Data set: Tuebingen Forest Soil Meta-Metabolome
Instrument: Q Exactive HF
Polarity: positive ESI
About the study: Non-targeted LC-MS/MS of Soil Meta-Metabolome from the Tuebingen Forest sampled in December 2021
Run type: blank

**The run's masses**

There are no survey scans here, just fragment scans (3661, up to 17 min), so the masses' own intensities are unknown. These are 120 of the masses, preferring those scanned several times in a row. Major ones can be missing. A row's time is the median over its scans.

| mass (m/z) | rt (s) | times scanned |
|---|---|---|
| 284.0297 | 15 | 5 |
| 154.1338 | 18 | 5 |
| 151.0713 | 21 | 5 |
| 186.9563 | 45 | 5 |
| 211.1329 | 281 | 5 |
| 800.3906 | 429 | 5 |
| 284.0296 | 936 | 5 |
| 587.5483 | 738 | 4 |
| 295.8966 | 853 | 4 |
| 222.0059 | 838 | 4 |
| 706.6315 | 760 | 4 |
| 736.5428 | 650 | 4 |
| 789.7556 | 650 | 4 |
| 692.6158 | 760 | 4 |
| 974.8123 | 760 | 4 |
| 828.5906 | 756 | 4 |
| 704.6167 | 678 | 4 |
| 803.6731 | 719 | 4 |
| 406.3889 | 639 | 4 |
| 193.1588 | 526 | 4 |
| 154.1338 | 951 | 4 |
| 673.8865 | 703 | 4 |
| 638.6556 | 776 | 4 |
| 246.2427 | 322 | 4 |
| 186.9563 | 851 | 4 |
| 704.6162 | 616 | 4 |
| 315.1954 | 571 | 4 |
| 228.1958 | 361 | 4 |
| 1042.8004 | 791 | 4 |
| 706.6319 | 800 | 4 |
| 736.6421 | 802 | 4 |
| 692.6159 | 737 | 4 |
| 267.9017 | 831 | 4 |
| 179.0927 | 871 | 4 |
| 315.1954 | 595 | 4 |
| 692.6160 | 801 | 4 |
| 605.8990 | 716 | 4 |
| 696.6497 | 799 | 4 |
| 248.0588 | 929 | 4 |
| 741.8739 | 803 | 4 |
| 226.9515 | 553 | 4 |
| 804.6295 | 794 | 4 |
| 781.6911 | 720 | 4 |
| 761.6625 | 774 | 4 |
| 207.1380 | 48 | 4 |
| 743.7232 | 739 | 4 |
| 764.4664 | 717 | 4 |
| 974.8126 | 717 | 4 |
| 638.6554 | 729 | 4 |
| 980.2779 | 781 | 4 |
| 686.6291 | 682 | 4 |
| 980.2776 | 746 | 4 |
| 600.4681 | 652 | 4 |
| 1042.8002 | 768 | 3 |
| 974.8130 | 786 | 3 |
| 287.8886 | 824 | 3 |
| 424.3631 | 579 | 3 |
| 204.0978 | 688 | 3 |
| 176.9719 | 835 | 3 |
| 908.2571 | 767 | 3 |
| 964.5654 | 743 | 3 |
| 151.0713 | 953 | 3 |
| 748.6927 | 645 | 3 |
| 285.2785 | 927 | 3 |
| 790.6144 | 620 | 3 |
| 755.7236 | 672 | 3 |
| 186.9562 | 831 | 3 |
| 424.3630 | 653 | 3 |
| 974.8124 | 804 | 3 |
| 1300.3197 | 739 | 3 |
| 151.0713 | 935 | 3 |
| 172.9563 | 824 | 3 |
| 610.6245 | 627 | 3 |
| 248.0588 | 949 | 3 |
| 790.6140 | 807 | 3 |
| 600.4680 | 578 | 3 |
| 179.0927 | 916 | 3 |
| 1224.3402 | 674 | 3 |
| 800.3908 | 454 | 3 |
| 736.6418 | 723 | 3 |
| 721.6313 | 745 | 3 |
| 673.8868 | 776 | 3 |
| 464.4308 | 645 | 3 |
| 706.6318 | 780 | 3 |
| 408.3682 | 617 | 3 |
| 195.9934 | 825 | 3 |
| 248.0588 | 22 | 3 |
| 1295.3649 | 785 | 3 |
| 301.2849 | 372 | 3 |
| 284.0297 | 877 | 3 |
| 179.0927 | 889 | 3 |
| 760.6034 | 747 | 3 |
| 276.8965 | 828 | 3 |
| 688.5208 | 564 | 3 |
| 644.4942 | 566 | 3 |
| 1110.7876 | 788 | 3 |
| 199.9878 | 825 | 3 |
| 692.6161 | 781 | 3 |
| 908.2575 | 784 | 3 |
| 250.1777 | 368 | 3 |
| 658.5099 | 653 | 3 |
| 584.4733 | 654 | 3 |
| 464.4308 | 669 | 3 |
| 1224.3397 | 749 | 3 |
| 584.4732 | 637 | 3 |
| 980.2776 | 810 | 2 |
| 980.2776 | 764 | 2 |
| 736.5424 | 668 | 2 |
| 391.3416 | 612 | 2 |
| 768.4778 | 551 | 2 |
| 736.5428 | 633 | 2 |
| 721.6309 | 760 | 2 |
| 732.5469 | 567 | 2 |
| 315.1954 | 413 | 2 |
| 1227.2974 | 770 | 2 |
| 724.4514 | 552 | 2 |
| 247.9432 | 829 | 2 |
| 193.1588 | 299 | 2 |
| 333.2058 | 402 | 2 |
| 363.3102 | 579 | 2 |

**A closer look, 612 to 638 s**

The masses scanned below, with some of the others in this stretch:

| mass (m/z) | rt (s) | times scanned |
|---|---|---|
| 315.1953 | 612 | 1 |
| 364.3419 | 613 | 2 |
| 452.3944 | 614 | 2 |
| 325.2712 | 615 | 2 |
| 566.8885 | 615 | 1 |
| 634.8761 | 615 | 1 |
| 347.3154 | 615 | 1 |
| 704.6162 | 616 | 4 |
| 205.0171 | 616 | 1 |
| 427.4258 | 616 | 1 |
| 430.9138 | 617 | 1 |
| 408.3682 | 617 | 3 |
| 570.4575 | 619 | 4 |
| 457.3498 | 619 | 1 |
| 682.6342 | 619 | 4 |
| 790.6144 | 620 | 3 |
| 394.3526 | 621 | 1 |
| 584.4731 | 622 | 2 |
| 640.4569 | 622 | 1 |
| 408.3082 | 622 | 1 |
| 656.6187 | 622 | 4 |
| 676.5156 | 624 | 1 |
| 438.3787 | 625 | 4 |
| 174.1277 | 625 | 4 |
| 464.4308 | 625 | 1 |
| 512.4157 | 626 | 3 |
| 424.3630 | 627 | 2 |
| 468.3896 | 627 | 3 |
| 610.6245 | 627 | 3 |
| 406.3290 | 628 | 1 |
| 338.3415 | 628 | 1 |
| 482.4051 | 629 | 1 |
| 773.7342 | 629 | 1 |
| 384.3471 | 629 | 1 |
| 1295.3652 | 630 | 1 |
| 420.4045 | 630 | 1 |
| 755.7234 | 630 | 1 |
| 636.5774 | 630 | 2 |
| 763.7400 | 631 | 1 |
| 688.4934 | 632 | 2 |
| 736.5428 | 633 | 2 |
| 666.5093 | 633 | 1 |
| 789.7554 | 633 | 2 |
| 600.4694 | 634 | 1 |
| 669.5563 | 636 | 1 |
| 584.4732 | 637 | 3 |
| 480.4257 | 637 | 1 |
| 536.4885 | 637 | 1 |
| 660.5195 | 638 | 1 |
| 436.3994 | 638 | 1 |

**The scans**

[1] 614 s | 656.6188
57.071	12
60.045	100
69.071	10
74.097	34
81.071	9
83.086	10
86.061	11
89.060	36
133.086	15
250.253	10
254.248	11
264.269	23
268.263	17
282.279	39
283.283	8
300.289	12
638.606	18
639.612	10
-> Lipid Cer 40:0;O4 (C40H81NO5, [M+H]+); chains and positions are not fixed. Estimated probability 0.93.
Fragment ions: 57.071 C4H9+ | 60.045 C2H6NO+ | 69.071 C5H9+ | 74.097 C4H12N+ | 81.071 C6H9+ | 83.086 C6H11+ | 86.061 C4H8NO+ | 250.253 C17H32N+ | 254.248 C16H32NO+ | 264.269 C18H34N+ | 268.263 C17H34NO+ | 282.279 C18H36NO+

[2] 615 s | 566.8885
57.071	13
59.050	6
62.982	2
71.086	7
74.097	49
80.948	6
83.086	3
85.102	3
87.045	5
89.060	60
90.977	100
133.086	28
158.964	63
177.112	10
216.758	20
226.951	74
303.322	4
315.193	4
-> Fragments with one fitting formula: 133.086 C6H13O3+, 89.060 C4H9O2+, 87.045 C4H7O2+, 74.097 C4H12N+, 71.086 C5H11+, 59.050 C3H7O+. Commonly read as 133.086 (polyethylene glycol unit), 89.060 (polyethylene glycol unit), though other structures fit.

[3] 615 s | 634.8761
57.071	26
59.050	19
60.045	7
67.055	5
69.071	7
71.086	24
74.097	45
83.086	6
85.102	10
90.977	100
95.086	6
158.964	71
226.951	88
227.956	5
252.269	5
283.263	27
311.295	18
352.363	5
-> Likely salt cluster ion. A better scan would help confirm this. Estimated probability 0.78.

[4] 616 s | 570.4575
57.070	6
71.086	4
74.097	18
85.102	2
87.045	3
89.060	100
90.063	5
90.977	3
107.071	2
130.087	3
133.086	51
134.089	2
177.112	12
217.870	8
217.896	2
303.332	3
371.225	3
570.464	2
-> Likely formula C29H60O9 ([M+NH4]+, ion C29H64NO9+). Estimated probability 0.93. Class: Organooxygen compounds.
Fragment ions: 57.070 C4H9+ | 89.060 C4H9O2+ | 133.086 C6H13O3+ | 177.112 C8H17O4+ | 570.464 C29H64NO9+ (precursor)
Structure candidates for C29H60O9 [M+NH4]+, most likely first: 0.26 CCCCCCCCCCCC(C)OCCOCCOCCOCCOCCOCCOCCOCCO | 0.14 CCCCCCCCCCCCCOCCOCCOCCOCCOCCOCCOCCOCCO | 0.04 CCCCCCCCCCC(CC)OCCOCCOCCOCCOCCOCCOCCOCCO (in silico) | 0.03 CCCCCCC(CCCCCC)OCCOCCOCCOCCOCCOCCOCCOCCO (in silico) | 0.53 not listed

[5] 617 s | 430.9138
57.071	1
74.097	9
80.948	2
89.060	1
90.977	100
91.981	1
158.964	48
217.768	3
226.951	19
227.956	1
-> Likely salt cluster ion. Estimated probability 0.84.

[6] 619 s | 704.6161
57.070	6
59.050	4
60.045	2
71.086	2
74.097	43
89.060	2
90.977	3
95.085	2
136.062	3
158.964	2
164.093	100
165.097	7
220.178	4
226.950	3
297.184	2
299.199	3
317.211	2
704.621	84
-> Probably Cer 42:1;O4, C42H83NO5, as [M+Na]+. Another ion of the same compound would help confirm this. Estimated probability 0.85.
Fragment ions: 57.070 C4H9+ | 74.097 C4H12N+ | 164.093 C6H14NO4+ | 704.621 C42H83NNaO5+ (precursor)

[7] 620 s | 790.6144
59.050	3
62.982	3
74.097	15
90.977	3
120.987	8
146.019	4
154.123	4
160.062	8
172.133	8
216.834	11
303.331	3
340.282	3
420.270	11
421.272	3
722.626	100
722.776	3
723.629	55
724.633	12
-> Fragments with one fitting formula: 172.133 C9H18NO2+, 160.062 C7H6N5+, 74.097 C4H12N+.

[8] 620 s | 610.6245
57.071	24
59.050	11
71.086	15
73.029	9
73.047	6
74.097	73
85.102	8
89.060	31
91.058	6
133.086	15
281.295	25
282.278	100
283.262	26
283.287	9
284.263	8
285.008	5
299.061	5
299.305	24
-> Fragments with one fitting formula: 89.060 C4H9O2+, 85.102 C6H13+, 74.097 C4H12N+, 73.029 C3H5O2+, 71.086 C5H11+. Commonly read as 89.060 (polyethylene glycol unit), though other structures fit.

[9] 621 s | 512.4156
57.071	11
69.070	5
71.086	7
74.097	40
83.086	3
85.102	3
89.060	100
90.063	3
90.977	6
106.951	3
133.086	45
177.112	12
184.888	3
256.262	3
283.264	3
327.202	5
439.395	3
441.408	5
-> Composition C26H58NO8+; not identified further. Estimated probability 0.95. Class: Organooxygen compounds.
Fragment ions: 57.071 C4H9+ | 69.070 C5H9+ | 71.086 C5H11+ | 89.060 C4H9O2+ | 133.086 C6H13O3+ | 177.112 C8H17O4+ | 327.202 C14H31O8+

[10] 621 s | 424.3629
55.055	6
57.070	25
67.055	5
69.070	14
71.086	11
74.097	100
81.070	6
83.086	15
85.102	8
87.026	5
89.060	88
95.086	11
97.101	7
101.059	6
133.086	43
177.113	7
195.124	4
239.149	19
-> Composition C22H50NO6+; not identified further. Estimated probability 0.98. Class: Organooxygen compounds.
Fragment ions: 55.055 C4H7+ | 57.070 C4H9+ | 67.055 C5H7+ | 69.070 C5H9+ | 71.086 C5H11+ | 81.070 C6H9+ | 83.086 C6H11+ | 85.102 C6H13+ | 95.086 C7H11+ | 97.101 C7H13+ | 101.059 C5H9O2+ | 195.124 C8H19O5+ | 239.149 C10H23O6+

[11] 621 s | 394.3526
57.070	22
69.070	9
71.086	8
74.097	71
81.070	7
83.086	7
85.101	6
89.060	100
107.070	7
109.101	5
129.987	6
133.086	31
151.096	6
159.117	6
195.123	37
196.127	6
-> Composition C21H48NO5+; not identified further. Estimated probability 1.00. Class: Organooxygen compounds.
Fragment ions: 57.070 C4H9+ | 69.070 C5H9+ | 71.086 C5H11+ | 81.070 C6H9+ | 83.086 C6H11+ | 85.101 C6H13+ | 107.070 C4H11O3+ | 109.101 C8H13+ | 151.096 C6H15O4+ | 159.117 C12H15+ | 195.123 C8H19O5+

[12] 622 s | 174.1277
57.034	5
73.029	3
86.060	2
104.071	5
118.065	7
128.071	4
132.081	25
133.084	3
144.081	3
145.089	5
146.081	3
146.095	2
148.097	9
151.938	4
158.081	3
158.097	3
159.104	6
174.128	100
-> Likely formula C12H15N ([M+H]+, ion C12H16N+). Estimated probability 0.98.
Fragment ions: 118.065 C8H8N+ | 132.081 C9H10N+ | 144.081 C10H10N+ | 145.089 C10H11N+• | 158.097 C11H12N+ | 159.104 C11H13N+• | 174.128 C12H16N+ (precursor)
Structure candidates for C12H15N [M+H]+, most likely first: 0.32 2,2,4-Trimethyl-1,2-dihydroquinoline, CC1=CC(C)(C)Nc2ccccc21 | 0.03 2,3,3a,4,5,6-hexahydro-1H-benzo[de]quinoline, c1cc2c3c(c1)NCCC3CCC2 | 0.65 not listed

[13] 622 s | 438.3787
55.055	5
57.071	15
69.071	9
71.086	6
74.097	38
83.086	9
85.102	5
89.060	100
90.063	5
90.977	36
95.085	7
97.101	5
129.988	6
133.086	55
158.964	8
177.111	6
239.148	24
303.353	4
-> Composition C23H52NO6+; not identified further. Estimated probability 0.97. Class: Organooxygen compounds.
Fragment ions: 55.055 C4H7+ | 57.071 C4H9+ | 69.071 C5H9+ | 71.086 C5H11+ | 83.086 C6H11+ | 85.102 C6H13+ | 95.085 C7H11+ | 97.101 C7H13+

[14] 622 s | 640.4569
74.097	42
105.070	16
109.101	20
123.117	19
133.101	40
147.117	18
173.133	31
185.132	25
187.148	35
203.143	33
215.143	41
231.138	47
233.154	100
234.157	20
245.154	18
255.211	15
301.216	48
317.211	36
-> Fragments with one fitting formula: 173.133 C13H17+, 133.101 C10H13+, 123.117 C9H15+, 109.101 C8H13+, 105.070 C8H9+, 74.097 C4H12N+.

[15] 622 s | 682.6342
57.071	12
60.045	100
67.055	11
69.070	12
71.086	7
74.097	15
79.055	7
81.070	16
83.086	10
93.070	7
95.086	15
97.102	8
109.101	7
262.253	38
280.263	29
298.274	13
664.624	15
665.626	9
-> Likely formula C42H83NO5 ([M+H]+, ion C42H84NO5+). Estimated probability 0.99.
Fragment ions: 57.071 C4H9+ | 60.045 C2H6NO+ | 67.055 C5H7+ | 69.070 C5H9+ | 71.086 C5H11+ | 74.097 C4H12N+ | 79.055 C6H7+ | 81.070 C6H9+ | 83.086 C6H11+ | 93.070 C7H9+ | 95.086 C7H11+ | 97.102 C7H13+ | 109.101 C8H13+ | 262.253 C18H32N+ | 280.263 C18H34NO+ | 664.624 C42H82NO4+

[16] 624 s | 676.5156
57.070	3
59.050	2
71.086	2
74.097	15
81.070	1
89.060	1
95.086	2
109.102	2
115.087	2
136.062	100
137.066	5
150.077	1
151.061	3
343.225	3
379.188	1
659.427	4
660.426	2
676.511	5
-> Fragments with one fitting formula: 136.062 C5H6N5+, 74.097 C4H12N+. Commonly read as 136.062 (protonated adenine), though other structures fit.

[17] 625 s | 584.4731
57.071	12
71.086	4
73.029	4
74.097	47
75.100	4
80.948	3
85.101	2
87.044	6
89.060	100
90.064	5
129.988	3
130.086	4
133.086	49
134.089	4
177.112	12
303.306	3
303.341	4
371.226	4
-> Composition C30H66NO9+; not identified further. Estimated probability 0.97.
Fragment ions: 57.071 C4H9+ | 71.086 C5H11+ | 87.044 C4H7O2+ | 89.060 C4H9O2+ | 133.086 C6H13O3+ | 177.112 C8H17O4+

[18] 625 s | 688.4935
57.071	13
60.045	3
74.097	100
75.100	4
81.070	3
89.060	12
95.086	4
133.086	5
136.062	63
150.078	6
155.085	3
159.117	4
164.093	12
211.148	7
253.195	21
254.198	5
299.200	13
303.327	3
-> Fragments with one fitting formula: 164.093 C7H10N5+, 150.078 C6H8N5+, 136.062 C5H6N5+, 89.060 C4H9O2+, 74.097 C4H12N+. Commonly read as 136.062 (protonated adenine), though other structures fit.

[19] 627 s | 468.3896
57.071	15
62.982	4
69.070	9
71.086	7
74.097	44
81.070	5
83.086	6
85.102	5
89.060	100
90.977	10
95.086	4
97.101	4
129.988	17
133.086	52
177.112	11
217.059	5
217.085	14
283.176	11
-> Best ion formula, uncertain: C24H54NO7+. Estimated probability 0.77.
Fragment ions: 57.071 C4H9+ | 69.070 C5H9+ | 71.086 C5H11+ | 81.070 C6H9+ | 83.086 C6H11+ | 85.102 C6H13+ | 95.086 C7H11+ | 97.101 C7H13+ | 283.176 C12H27O7+

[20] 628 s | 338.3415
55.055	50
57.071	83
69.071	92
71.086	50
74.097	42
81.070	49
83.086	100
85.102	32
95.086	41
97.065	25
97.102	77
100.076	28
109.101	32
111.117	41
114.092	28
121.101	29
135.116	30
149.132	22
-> Probably FA 22:1 amide, C22H43NO, as [M+H]+. Estimated probability 0.84.
Fragment ions: 55.055 C4H7+ | 57.071 C4H9+ | 69.071 C5H9+ | 71.086 C5H11+ | 74.097 C4H12N+ | 81.070 C6H9+ | 83.086 C6H11+ | 85.102 C6H13+ | 95.086 C7H11+ | 97.065 C6H9O+ | 97.102 C7H13+ | 100.076 C5H10NO+ | 109.101 C8H13+ | 111.117 C8H15+ | 114.092 C6H12NO+ | 121.101 C9H13+ | 135.116 C10H15+ | 149.132 C11H17+

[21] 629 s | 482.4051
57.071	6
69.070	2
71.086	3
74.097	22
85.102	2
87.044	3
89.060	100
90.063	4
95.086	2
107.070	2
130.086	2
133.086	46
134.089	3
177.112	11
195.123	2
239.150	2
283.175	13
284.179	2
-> Composition C25H56NO7+; not identified further. Estimated probability 0.95. Class: Organooxygen compounds.
Fragment ions: 57.071 C4H9+ | 283.175 C12H27O7+

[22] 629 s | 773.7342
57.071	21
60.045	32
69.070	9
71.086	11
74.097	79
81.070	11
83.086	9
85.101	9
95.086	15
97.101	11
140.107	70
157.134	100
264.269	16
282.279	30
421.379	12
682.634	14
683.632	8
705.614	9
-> Fragments with one fitting formula: 157.134 C8H17N2O+, 140.107 C8H14NO+, 97.101 C7H13+, 95.086 C7H11+, 85.101 C6H13+, 83.086 C6H11+, 81.070 C6H9+, 74.097 C4H12N+, 71.086 C5H11+, 69.070 C5H9+.

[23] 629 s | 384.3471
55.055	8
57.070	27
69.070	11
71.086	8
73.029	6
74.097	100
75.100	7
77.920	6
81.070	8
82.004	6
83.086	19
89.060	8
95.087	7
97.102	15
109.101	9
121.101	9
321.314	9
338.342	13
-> Composition C23H46NO3+; not identified further. Estimated probability 0.99.
Fragment ions: 55.055 C4H7+ | 57.070 C4H9+ | 69.070 C5H9+ | 71.086 C5H11+ | 73.029 C3H5O2+ | 74.097 C4H12N+ | 81.070 C6H9+ | 83.086 C6H11+ | 95.087 C7H11+ | 97.102 C7H13+ | 109.101 C8H13+ | 121.101 C9H13+ | 338.342 C22H44NO+

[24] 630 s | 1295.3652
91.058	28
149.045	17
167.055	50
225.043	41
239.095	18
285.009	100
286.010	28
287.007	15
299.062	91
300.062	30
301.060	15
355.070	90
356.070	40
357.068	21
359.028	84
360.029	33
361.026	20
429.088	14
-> Likely siloxane background ion. Estimated probability 0.95.

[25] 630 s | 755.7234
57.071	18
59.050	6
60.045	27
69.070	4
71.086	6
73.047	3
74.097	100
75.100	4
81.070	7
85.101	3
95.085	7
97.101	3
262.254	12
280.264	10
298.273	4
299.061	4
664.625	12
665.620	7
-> Fragments with one fitting formula: 95.085 C7H11+, 81.070 C6H9+, 74.097 C4H12N+, 71.086 C5H11+, 59.050 C3H7O+. Ranked ion formulas (unconfirmed): C46H95N2O5+, score 0.39.

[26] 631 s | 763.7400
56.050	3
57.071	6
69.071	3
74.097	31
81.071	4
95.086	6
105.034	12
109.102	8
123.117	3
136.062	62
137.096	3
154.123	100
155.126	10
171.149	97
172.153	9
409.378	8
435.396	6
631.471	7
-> Fragments with one fitting formula: 171.149 C9H19N2O+, 154.123 C9H16NO+, 136.062 C5H6N5+, 109.102 C8H13+, 95.086 C7H11+, 74.097 C4H12N+. Commonly read as 136.062 (protonated adenine), though other structures fit.

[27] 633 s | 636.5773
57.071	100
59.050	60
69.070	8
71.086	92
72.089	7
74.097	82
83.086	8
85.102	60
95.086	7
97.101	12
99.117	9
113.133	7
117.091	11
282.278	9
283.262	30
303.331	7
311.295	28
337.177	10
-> Best ion formula, uncertain: C36H78NO7+. Estimated probability 0.75.
Fragment ions: 57.071 C4H9+ | 59.050 C3H7O+ | 69.070 C5H9+ | 71.086 C5H11+ | 83.086 C6H11+ | 85.102 C6H13+ | 95.086 C7H11+ | 97.101 C7H13+ | 99.117 C7H15+ | 113.133 C8H17+ | 117.091 C6H13O2+ | 311.295 C20H39O2+

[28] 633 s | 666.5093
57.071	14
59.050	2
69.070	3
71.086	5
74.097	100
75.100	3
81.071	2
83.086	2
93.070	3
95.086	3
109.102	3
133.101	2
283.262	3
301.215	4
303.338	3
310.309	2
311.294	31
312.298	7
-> Fragments with one fitting formula: 74.097 C4H12N+, 57.071 C4H9+.

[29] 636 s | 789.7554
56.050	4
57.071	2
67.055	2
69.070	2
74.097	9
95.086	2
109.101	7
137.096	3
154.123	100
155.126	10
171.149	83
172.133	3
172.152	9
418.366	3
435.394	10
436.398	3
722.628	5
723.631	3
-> Fragments with one fitting formula: 109.101 C8H13+, 74.097 C4H12N+.

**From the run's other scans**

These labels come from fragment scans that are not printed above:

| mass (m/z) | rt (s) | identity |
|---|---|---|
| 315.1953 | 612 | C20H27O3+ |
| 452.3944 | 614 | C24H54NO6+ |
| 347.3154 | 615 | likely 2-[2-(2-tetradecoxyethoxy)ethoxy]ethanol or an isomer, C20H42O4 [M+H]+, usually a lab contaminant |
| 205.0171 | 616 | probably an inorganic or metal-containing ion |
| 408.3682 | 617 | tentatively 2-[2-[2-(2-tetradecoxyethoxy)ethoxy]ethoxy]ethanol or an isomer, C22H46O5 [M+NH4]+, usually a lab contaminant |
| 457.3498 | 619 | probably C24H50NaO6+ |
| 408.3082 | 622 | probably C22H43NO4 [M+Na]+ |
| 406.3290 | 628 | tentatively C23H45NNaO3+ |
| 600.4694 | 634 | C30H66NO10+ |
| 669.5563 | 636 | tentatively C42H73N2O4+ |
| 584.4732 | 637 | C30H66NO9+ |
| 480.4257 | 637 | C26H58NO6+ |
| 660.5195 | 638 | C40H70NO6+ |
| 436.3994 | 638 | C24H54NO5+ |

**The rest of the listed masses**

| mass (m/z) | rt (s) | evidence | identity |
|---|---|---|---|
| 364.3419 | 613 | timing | probably [M+NH4]+ of the molecule that gives 347.3154 (likely 2-[2-(2-tetradecoxyethoxy)ethoxy]ethanol or an isomer), usually a lab contaminant |
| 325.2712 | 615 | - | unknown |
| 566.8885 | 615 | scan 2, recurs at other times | unknown (perhaps background, or a peak's tail) |
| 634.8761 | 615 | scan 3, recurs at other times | probably a salt cluster ion (perhaps background, or a peak's tail) |
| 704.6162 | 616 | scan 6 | likely Cer 42:1;O4, C42H83NO5 [M+Na]+ |
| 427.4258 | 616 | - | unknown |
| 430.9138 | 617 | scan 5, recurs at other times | probably a salt cluster ion (perhaps background, or a peak's tail) |
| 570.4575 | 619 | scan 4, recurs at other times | probably C29H60O9 [M+NH4]+ (perhaps background, or a peak's tail) |
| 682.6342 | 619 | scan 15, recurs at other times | probably C42H83NO5 [M+H]+ (perhaps background, or a peak's tail) |
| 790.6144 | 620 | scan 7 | unknown |
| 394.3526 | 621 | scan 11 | C21H48NO5+ |
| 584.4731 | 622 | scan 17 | C30H66NO9+ |
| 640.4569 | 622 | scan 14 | unknown |
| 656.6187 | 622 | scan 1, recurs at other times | Cer 40:0;O4, C40H81NO5 [M+H]+ (perhaps background, or a peak's tail) |
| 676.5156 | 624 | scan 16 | unknown |
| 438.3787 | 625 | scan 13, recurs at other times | C23H52NO6+ (perhaps background, or a peak's tail) |
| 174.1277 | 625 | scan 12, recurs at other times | probably C12H15N [M+H]+ (perhaps background, or a peak's tail) |
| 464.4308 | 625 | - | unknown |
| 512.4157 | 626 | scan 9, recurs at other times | C26H58NO8+ (perhaps background, or a peak's tail) |
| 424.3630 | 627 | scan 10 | C22H50NO6+ |
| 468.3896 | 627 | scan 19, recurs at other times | tentatively C24H54NO7+ (perhaps background, or a peak's tail) |
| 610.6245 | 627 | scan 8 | unknown |
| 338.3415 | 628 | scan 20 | likely FA 22:1 amide, C22H43NO [M+H]+, usually a lab contaminant |
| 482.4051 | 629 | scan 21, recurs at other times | C25H56NO7+ (perhaps background, or a peak's tail) |
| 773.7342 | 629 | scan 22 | unknown |
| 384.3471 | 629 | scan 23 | C23H46NO3+ |
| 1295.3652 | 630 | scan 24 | probably a siloxane background ion |
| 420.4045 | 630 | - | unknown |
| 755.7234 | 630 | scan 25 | unknown |
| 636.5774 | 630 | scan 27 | tentatively C36H78NO7+ |
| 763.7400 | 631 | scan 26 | unknown |
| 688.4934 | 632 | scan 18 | unknown |
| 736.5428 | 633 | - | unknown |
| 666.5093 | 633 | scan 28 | unknown |
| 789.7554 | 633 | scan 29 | unknown |
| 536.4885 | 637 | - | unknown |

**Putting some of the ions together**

- At 615 s, 2 masses probably come from one molecule, likely 2-[2-(2-tetradecoxyethoxy)ethoxy]ethanol or an isomer (C20H42O4), usually a lab contaminant: 347.3154 [M+H]+ and 364.3419 [M+NH4]+.